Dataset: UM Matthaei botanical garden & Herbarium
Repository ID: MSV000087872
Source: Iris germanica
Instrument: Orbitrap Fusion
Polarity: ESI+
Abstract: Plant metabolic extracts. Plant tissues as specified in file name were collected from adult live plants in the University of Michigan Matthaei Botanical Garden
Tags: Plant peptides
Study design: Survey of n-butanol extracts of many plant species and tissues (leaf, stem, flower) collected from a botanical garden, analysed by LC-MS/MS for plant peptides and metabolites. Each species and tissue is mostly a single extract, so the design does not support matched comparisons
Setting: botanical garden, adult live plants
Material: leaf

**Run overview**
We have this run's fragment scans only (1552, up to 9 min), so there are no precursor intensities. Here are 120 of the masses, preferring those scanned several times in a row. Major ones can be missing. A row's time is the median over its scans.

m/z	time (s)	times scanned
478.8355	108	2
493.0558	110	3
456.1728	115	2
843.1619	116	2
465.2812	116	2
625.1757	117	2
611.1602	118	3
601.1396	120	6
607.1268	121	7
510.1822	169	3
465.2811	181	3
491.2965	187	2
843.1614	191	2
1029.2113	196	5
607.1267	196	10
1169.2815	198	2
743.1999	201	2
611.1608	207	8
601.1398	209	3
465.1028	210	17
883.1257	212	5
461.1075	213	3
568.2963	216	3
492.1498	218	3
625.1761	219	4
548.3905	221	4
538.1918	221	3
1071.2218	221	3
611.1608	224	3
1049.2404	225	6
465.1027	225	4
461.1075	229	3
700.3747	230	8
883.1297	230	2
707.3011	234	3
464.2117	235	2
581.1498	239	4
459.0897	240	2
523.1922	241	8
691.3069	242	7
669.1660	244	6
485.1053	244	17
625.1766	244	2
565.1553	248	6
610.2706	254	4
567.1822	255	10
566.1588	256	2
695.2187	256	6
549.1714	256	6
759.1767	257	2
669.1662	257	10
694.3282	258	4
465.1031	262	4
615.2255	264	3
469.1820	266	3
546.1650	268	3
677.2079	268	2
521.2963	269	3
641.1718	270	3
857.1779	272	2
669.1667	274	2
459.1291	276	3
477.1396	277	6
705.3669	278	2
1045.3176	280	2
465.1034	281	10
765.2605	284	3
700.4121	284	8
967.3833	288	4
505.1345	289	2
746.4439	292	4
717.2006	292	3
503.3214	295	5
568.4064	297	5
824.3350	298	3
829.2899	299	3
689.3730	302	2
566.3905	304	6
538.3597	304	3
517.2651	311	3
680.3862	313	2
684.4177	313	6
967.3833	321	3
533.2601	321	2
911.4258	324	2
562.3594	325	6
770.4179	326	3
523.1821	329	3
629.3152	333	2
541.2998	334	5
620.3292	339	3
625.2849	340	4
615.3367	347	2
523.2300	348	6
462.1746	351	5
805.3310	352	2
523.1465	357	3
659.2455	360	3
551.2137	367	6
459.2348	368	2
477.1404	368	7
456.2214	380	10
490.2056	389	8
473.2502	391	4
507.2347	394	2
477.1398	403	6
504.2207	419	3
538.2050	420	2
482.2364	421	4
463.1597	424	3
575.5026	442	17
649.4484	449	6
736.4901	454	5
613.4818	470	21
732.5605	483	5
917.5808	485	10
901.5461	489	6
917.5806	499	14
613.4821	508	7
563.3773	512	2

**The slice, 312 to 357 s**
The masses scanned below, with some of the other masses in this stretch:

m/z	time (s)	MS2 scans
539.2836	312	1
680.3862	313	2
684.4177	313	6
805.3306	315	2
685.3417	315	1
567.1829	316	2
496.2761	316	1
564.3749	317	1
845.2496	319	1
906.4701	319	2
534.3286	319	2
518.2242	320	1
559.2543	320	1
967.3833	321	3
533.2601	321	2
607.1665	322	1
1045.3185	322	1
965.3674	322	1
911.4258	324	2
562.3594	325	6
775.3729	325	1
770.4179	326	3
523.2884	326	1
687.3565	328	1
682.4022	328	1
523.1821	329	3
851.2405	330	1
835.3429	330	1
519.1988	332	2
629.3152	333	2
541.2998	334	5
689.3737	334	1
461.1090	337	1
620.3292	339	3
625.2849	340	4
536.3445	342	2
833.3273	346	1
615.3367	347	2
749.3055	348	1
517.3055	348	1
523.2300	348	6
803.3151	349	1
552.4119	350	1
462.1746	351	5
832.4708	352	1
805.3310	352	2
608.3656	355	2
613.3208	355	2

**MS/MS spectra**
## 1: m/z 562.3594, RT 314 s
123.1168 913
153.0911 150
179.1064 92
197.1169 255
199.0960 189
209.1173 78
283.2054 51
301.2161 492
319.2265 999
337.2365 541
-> By mass alone: 123.1168 C9H15+.

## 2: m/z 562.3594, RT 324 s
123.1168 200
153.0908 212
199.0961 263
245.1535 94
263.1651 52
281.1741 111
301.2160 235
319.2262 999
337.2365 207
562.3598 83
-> By mass alone: 123.1168 C9H15+.

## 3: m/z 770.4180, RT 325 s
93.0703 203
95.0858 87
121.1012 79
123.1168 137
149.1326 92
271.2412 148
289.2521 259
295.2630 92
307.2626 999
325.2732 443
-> By mass alone: 149.1326 C11H17+, 123.1168 C9H15+, 121.1012 C9H13+, 95.0858 C7H11+, 93.0703 C7H9+.

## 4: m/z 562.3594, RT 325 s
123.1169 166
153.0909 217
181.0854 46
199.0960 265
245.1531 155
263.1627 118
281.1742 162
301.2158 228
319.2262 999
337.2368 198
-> By mass alone: 123.1169 C9H15+.

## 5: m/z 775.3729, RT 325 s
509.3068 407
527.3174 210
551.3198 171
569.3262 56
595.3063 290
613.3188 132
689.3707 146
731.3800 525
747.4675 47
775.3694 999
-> Losses from the precursor: C3H2O3 to 689.3707, C6H10O5 to 613.3188.

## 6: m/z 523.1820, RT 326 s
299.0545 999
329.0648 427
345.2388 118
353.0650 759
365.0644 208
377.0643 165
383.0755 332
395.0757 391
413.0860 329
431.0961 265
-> Best ion formula, uncertain: C25H31O12+. Another ion of the same compound would help confirm this.

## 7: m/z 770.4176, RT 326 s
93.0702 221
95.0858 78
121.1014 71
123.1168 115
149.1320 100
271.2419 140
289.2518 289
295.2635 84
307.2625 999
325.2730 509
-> By mass alone: 149.1320 C11H17+, 123.1168 C9H15+, 121.1014 C9H13+, 95.0858 C7H11+, 93.0702 C7H9+.

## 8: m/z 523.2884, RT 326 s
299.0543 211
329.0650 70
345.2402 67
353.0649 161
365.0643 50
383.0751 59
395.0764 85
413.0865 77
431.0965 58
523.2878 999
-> Best ion formula, uncertain: C26H44NaO9+. A better scan would help confirm this.

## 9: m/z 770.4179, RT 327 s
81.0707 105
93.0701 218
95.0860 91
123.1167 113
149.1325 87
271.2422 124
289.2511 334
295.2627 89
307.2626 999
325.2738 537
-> By mass alone: 149.1325 C11H17+, 123.1167 C9H15+, 95.0860 C7H11+, 93.0701 C7H9+, 81.0707 C6H9+.

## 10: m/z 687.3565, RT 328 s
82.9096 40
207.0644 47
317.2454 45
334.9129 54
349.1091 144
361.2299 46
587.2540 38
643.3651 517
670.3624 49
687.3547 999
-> Best ion formula, uncertain: C32H56NaO14+. Another ion of the same compound would help confirm this. Estimated probability 0.69.
Annotated peaks: 207.0644 C11H11O4+; 317.2454 C19H34NaO2+; 643.3651 C31H56NaO12+; 687.3547 C32H56NaO14+ precursor

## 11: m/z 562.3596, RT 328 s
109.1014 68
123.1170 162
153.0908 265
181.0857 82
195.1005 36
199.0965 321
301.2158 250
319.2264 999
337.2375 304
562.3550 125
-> By mass alone: 123.1170 C9H15+, 109.1014 C8H13+.

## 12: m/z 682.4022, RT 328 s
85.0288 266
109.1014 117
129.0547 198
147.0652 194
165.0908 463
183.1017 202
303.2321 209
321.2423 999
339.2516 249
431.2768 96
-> Best ion formula, uncertain: C32H60NO14+. Estimated probability 0.70.
Annotated peaks: 85.0288 C4H5O2+; 109.1014 C8H13+; 129.0547 C6H9O3+; 147.0652 C6H11O4+; 165.0908 C10H13O2+; 183.1017 C10H15O3+; 303.2321 C20H31O2+; 321.2423 C20H33O3+; 339.2516 C20H35O4+

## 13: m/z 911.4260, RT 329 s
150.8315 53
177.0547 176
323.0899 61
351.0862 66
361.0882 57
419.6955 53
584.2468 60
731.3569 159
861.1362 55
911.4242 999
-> Best ion formula, uncertain: C43H68NaO19+. Another ion of the same compound would help confirm this.

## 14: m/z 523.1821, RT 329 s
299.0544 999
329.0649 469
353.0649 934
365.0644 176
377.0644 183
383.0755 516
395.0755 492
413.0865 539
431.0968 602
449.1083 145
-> Best ion formula, uncertain: C25H31O12+. Another ion of the same compound would help confirm this. Some main peaks are unassigned, so the spectrum may be mixed.

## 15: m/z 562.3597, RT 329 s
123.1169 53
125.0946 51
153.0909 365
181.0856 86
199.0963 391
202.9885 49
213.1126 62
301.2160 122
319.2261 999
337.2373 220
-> By mass alone: 123.1169 C9H15+.

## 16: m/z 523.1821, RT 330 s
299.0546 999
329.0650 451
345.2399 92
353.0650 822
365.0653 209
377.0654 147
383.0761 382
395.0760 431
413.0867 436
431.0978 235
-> Best ion formula, uncertain: C25H31O12+. Another ion of the same compound would help confirm this.

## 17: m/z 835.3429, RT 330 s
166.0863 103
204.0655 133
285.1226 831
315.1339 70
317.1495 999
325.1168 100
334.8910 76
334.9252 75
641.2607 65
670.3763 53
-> Best ion formula, uncertain: C42H51N4O14+. A better scan would help confirm this. Estimated probability 0.64.
Annotated peaks: 166.0863 C9H12NO2+; 204.0655 C11H10NO3+; 285.1226 C16H17N2O3+; 315.1339 C17H19N2O4+; 317.1495 C17H21N2O4+; 325.1168 C15H19NO7+•

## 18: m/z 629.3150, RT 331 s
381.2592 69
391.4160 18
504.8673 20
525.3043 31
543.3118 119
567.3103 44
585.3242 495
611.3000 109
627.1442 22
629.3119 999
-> Best ion formula, uncertain: C29H50NaO13+. A better scan would help confirm this. Estimated probability 0.72.
Annotated peaks: 543.3118 C26H48NaO10+; 585.3242 C28H50NaO11+; 629.3119 C29H50NaO13+ precursor

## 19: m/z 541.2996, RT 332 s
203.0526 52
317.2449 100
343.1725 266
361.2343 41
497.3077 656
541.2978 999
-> Tentative formulas, best first: C26H46NaO10+, score 0.09.

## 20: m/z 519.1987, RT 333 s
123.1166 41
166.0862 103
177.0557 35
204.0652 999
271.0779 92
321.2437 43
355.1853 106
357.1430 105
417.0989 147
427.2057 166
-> Tentative formulas, best first: C26H35N2O5S2+, score 0.11.

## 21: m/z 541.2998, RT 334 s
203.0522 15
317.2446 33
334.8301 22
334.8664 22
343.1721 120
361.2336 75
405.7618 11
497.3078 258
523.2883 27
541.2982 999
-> Tentative formulas, best first: C27H42N4NaO6+, score 0.13. Losses from the precursor: H2O to 523.2883.

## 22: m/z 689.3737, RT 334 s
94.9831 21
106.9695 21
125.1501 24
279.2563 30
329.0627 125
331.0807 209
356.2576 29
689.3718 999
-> Best ion formula, uncertain: C38H55O11+. What was isolated is the M+2 isotope of that ion. Estimated probability 0.59.

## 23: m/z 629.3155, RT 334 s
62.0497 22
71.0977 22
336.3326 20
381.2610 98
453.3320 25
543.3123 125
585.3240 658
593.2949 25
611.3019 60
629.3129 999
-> Best ion formula, uncertain: C29H50NaO13+. A better scan would help confirm this. Estimated probability 0.72.
Annotated peaks: 381.2610 C20H38NaO5+; 543.3123 C26H48NaO10+; 585.3240 C28H50NaO11+; 611.3019 C29H48NaO12+; 629.3129 C29H50NaO13+ precursor

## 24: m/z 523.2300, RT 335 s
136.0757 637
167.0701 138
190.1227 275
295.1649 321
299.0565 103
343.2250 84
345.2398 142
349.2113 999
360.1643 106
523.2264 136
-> Tentative formulas, best first: C26H39N2O5S2+, score 0.12.

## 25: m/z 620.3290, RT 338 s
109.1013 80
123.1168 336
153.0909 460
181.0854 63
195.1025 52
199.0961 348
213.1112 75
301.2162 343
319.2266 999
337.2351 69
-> Best ion formula, uncertain: C29H50NO13+. Estimated probability 0.78.
Annotated peaks: 109.1013 C8H13+; 123.1168 C9H15+; 153.0909 C9H13O2+; 181.0854 C10H13O3+; 195.1025 C11H15O3+; 199.0961 C10H15O4+; 213.1112 C11H17O4+; 301.2162 C20H29O2+; 319.2266 C20H31O3+

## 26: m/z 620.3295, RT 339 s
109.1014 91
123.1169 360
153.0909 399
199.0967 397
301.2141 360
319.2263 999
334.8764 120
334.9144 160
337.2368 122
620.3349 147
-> Best ion formula, uncertain: C29H50NO13+. Estimated probability 0.78.
Annotated peaks: 109.1014 C8H13+; 123.1169 C9H15+; 153.0909 C9H13O2+; 199.0967 C10H15O4+; 319.2263 C20H31O3+; 337.2368 C20H33O4+; 620.3349 C29H50NO13+ precursor

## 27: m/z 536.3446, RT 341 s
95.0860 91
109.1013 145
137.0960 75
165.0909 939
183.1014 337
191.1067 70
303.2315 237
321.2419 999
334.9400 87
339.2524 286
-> By mass alone: 109.1013 C8H13+, 95.0860 C7H11+.

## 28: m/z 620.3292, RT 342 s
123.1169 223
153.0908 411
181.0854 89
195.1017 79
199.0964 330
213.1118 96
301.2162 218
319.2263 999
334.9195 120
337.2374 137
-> Best ion formula, uncertain: C29H50NO13+. Estimated probability 0.78.
Annotated peaks: 123.1169 C9H15+; 153.0908 C9H13O2+; 181.0854 C10H13O3+; 195.1017 C11H15O3+; 199.0964 C10H15O4+; 213.1118 C11H17O4+; 301.2162 C20H29O2+; 319.2263 C20H31O3+; 337.2374 C20H33O4+

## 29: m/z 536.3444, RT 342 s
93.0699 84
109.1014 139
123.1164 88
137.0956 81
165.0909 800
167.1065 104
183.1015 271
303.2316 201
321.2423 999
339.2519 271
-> By mass alone: 123.1164 C9H15+, 109.1014 C8H13+, 93.0699 C7H9+.

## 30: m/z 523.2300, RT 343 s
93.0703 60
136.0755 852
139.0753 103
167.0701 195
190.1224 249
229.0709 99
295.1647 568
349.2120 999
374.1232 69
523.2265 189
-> Tentative formulas, best first: C25H35N2O10+, score 0.26; C26H39N2O5S2+, score 0.11. By mass alone: 93.0703 C7H9+.

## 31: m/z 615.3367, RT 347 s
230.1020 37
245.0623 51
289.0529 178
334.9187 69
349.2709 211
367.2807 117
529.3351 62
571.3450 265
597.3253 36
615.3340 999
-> Ion C29H52NaO12+, likely [M+Na]+ of C29H52O12; structure open. Estimated probability 0.89.
Annotated peaks: 245.0623 C8H14NaO7+; 289.0529 C9H14NaO9+; 349.2709 C20H38NaO3+; 367.2807 C20H40NaO4+; 529.3351 C26H50NaO9+; 571.3450 C28H52NaO10+; 597.3253 C29H50NaO11+; 615.3340 C29H52NaO12+ precursor

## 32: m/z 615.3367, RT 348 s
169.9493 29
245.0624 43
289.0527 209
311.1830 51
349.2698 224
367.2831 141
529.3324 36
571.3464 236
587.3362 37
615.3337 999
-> Ion C29H52NaO12+, likely [M+Na]+ of C29H52O12; structure open. Estimated probability 0.90.
Annotated peaks: 245.0624 C8H14NaO7+; 289.0527 C9H14NaO9+; 311.1830 C15H28NaO5+; 571.3464 C28H52NaO10+; 615.3337 C29H52NaO12+ precursor

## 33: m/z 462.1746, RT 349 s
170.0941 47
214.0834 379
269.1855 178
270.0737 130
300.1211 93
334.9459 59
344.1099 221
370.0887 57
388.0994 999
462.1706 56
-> Best ion formula, uncertain: C23H28NO9+. A better scan would help confirm this.

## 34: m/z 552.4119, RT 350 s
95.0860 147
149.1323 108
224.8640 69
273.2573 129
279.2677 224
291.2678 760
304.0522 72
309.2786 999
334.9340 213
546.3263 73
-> By mass alone: 149.1323 C11H17+, 95.0860 C7H11+.

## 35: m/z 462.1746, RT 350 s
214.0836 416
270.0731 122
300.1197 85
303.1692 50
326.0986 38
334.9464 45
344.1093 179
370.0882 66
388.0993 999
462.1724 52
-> Best ion formula, uncertain: C23H28NO9+. A better scan would help confirm this.

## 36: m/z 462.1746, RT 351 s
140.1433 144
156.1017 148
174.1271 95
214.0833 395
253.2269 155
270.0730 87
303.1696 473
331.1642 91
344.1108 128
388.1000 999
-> Best ion formula, uncertain: C23H28NO9+. A better scan would help confirm this.

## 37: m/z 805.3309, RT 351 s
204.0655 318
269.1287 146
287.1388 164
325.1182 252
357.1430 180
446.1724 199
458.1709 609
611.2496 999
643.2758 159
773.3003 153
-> [M+H]+ of C41H48N4O13. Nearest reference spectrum Ep-PxB-5, C=CC1=C(C)C(=Cc2[nH]c(C3c4[nH]c(Cc5[nH]c(C=O)c(C)c5CCOC5OC(CO)C(O)C(O)C5O)c(C)c4C(=O)C3C(=O)OC)c(CCC(=O)O)c2C)NC1=O; the fit is partial, so an isomer is as likely.
Annotated peaks: 204.0655 C11H10NO3+; 269.1287 C16H17N2O2+; 287.1388 C16H19N2O3+; 325.1182 C18H17N2O4+; 446.1724 C25H24N3O5+; 458.1709 C26H24N3O5+; 773.3003 C40H45N4O12+

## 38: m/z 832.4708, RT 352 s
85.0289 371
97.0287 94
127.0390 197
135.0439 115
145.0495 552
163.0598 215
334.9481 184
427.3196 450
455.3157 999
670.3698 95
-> Best ion formula, uncertain: C41H70NO16+. Estimated probability 0.70.
Annotated peaks: 85.0289 C4H5O2+; 97.0287 C5H5O2+; 127.0390 C6H7O3+; 135.0439 C8H7O2+; 145.0495 C6H9O4+; 163.0598 C6H11O5+; 427.3196 C28H43O3+; 455.3157 C29H43O4+

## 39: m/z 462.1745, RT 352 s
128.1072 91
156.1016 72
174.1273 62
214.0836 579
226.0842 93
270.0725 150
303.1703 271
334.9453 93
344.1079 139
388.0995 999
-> Best ion formula, uncertain: C23H28NO9+. A better scan would help confirm this.

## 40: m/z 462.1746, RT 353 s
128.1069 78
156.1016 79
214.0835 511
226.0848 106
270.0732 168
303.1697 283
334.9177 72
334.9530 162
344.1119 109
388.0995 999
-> Best ion formula, uncertain: C23H28NO9+. A better scan would help confirm this.

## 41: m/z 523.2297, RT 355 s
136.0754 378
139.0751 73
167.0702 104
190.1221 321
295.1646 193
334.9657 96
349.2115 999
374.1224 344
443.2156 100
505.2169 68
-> Tentative formulas, best first: C25H35N2O10+, score 0.18.

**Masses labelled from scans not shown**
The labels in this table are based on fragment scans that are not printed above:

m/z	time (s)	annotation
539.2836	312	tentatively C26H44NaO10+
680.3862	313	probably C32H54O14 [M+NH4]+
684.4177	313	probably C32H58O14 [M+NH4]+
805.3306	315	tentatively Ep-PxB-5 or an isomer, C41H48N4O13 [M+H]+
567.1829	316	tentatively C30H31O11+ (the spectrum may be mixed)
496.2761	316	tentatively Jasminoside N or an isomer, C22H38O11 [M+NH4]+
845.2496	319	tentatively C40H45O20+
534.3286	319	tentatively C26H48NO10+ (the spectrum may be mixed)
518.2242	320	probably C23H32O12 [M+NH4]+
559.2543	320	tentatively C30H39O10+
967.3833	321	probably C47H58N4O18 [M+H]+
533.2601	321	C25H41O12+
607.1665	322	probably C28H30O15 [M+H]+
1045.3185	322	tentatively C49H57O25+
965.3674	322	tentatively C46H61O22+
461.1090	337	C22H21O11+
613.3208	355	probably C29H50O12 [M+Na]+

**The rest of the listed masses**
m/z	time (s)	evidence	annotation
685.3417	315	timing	probably [M+Na]+ of the molecule that gives 680.3862 (C32H54O14)
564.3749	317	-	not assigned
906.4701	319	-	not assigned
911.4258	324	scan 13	tentatively C43H68NaO19+
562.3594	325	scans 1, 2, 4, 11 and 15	not assigned
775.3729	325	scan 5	not assigned
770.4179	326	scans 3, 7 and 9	not assigned
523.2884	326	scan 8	tentatively C26H44NaO9+
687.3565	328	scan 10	tentatively C32H56NaO14+
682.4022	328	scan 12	tentatively C32H60NO14+
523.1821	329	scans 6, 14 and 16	tentatively C25H31O12+
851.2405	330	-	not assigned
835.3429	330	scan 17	tentatively C42H51N4O14+
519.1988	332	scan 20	not assigned
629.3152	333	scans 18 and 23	tentatively C29H50NaO13+
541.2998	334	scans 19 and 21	not assigned
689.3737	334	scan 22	perhaps an isotope peak of C38H55O11+
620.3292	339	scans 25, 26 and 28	tentatively C29H50NO13+
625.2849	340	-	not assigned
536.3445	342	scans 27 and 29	not assigned
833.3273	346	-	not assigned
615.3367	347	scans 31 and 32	probably C29H52O12 [M+Na]+
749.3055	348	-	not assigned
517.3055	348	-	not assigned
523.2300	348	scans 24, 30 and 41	not assigned
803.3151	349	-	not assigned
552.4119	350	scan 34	not assigned
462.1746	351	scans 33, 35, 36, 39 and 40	tentatively C23H28NO9+
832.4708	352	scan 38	tentatively C41H70NO16+
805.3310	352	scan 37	tentatively Ep-PxB-5 or an isomer, C41H48N4O13 [M+H]+
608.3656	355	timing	probably [M+NH4]+ of the molecule that gives 613.3208 (C29H50O12)

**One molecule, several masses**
- At 313 s, 2 masses probably come from one molecule, C32H54O14: 680.3862 [M+NH4]+ and 685.3417 [M+Na]+.
- At 355 s, 2 masses probably come from one molecule, C29H50O12: 613.3208 [M+Na]+ and 608.3656 [M+NH4]+.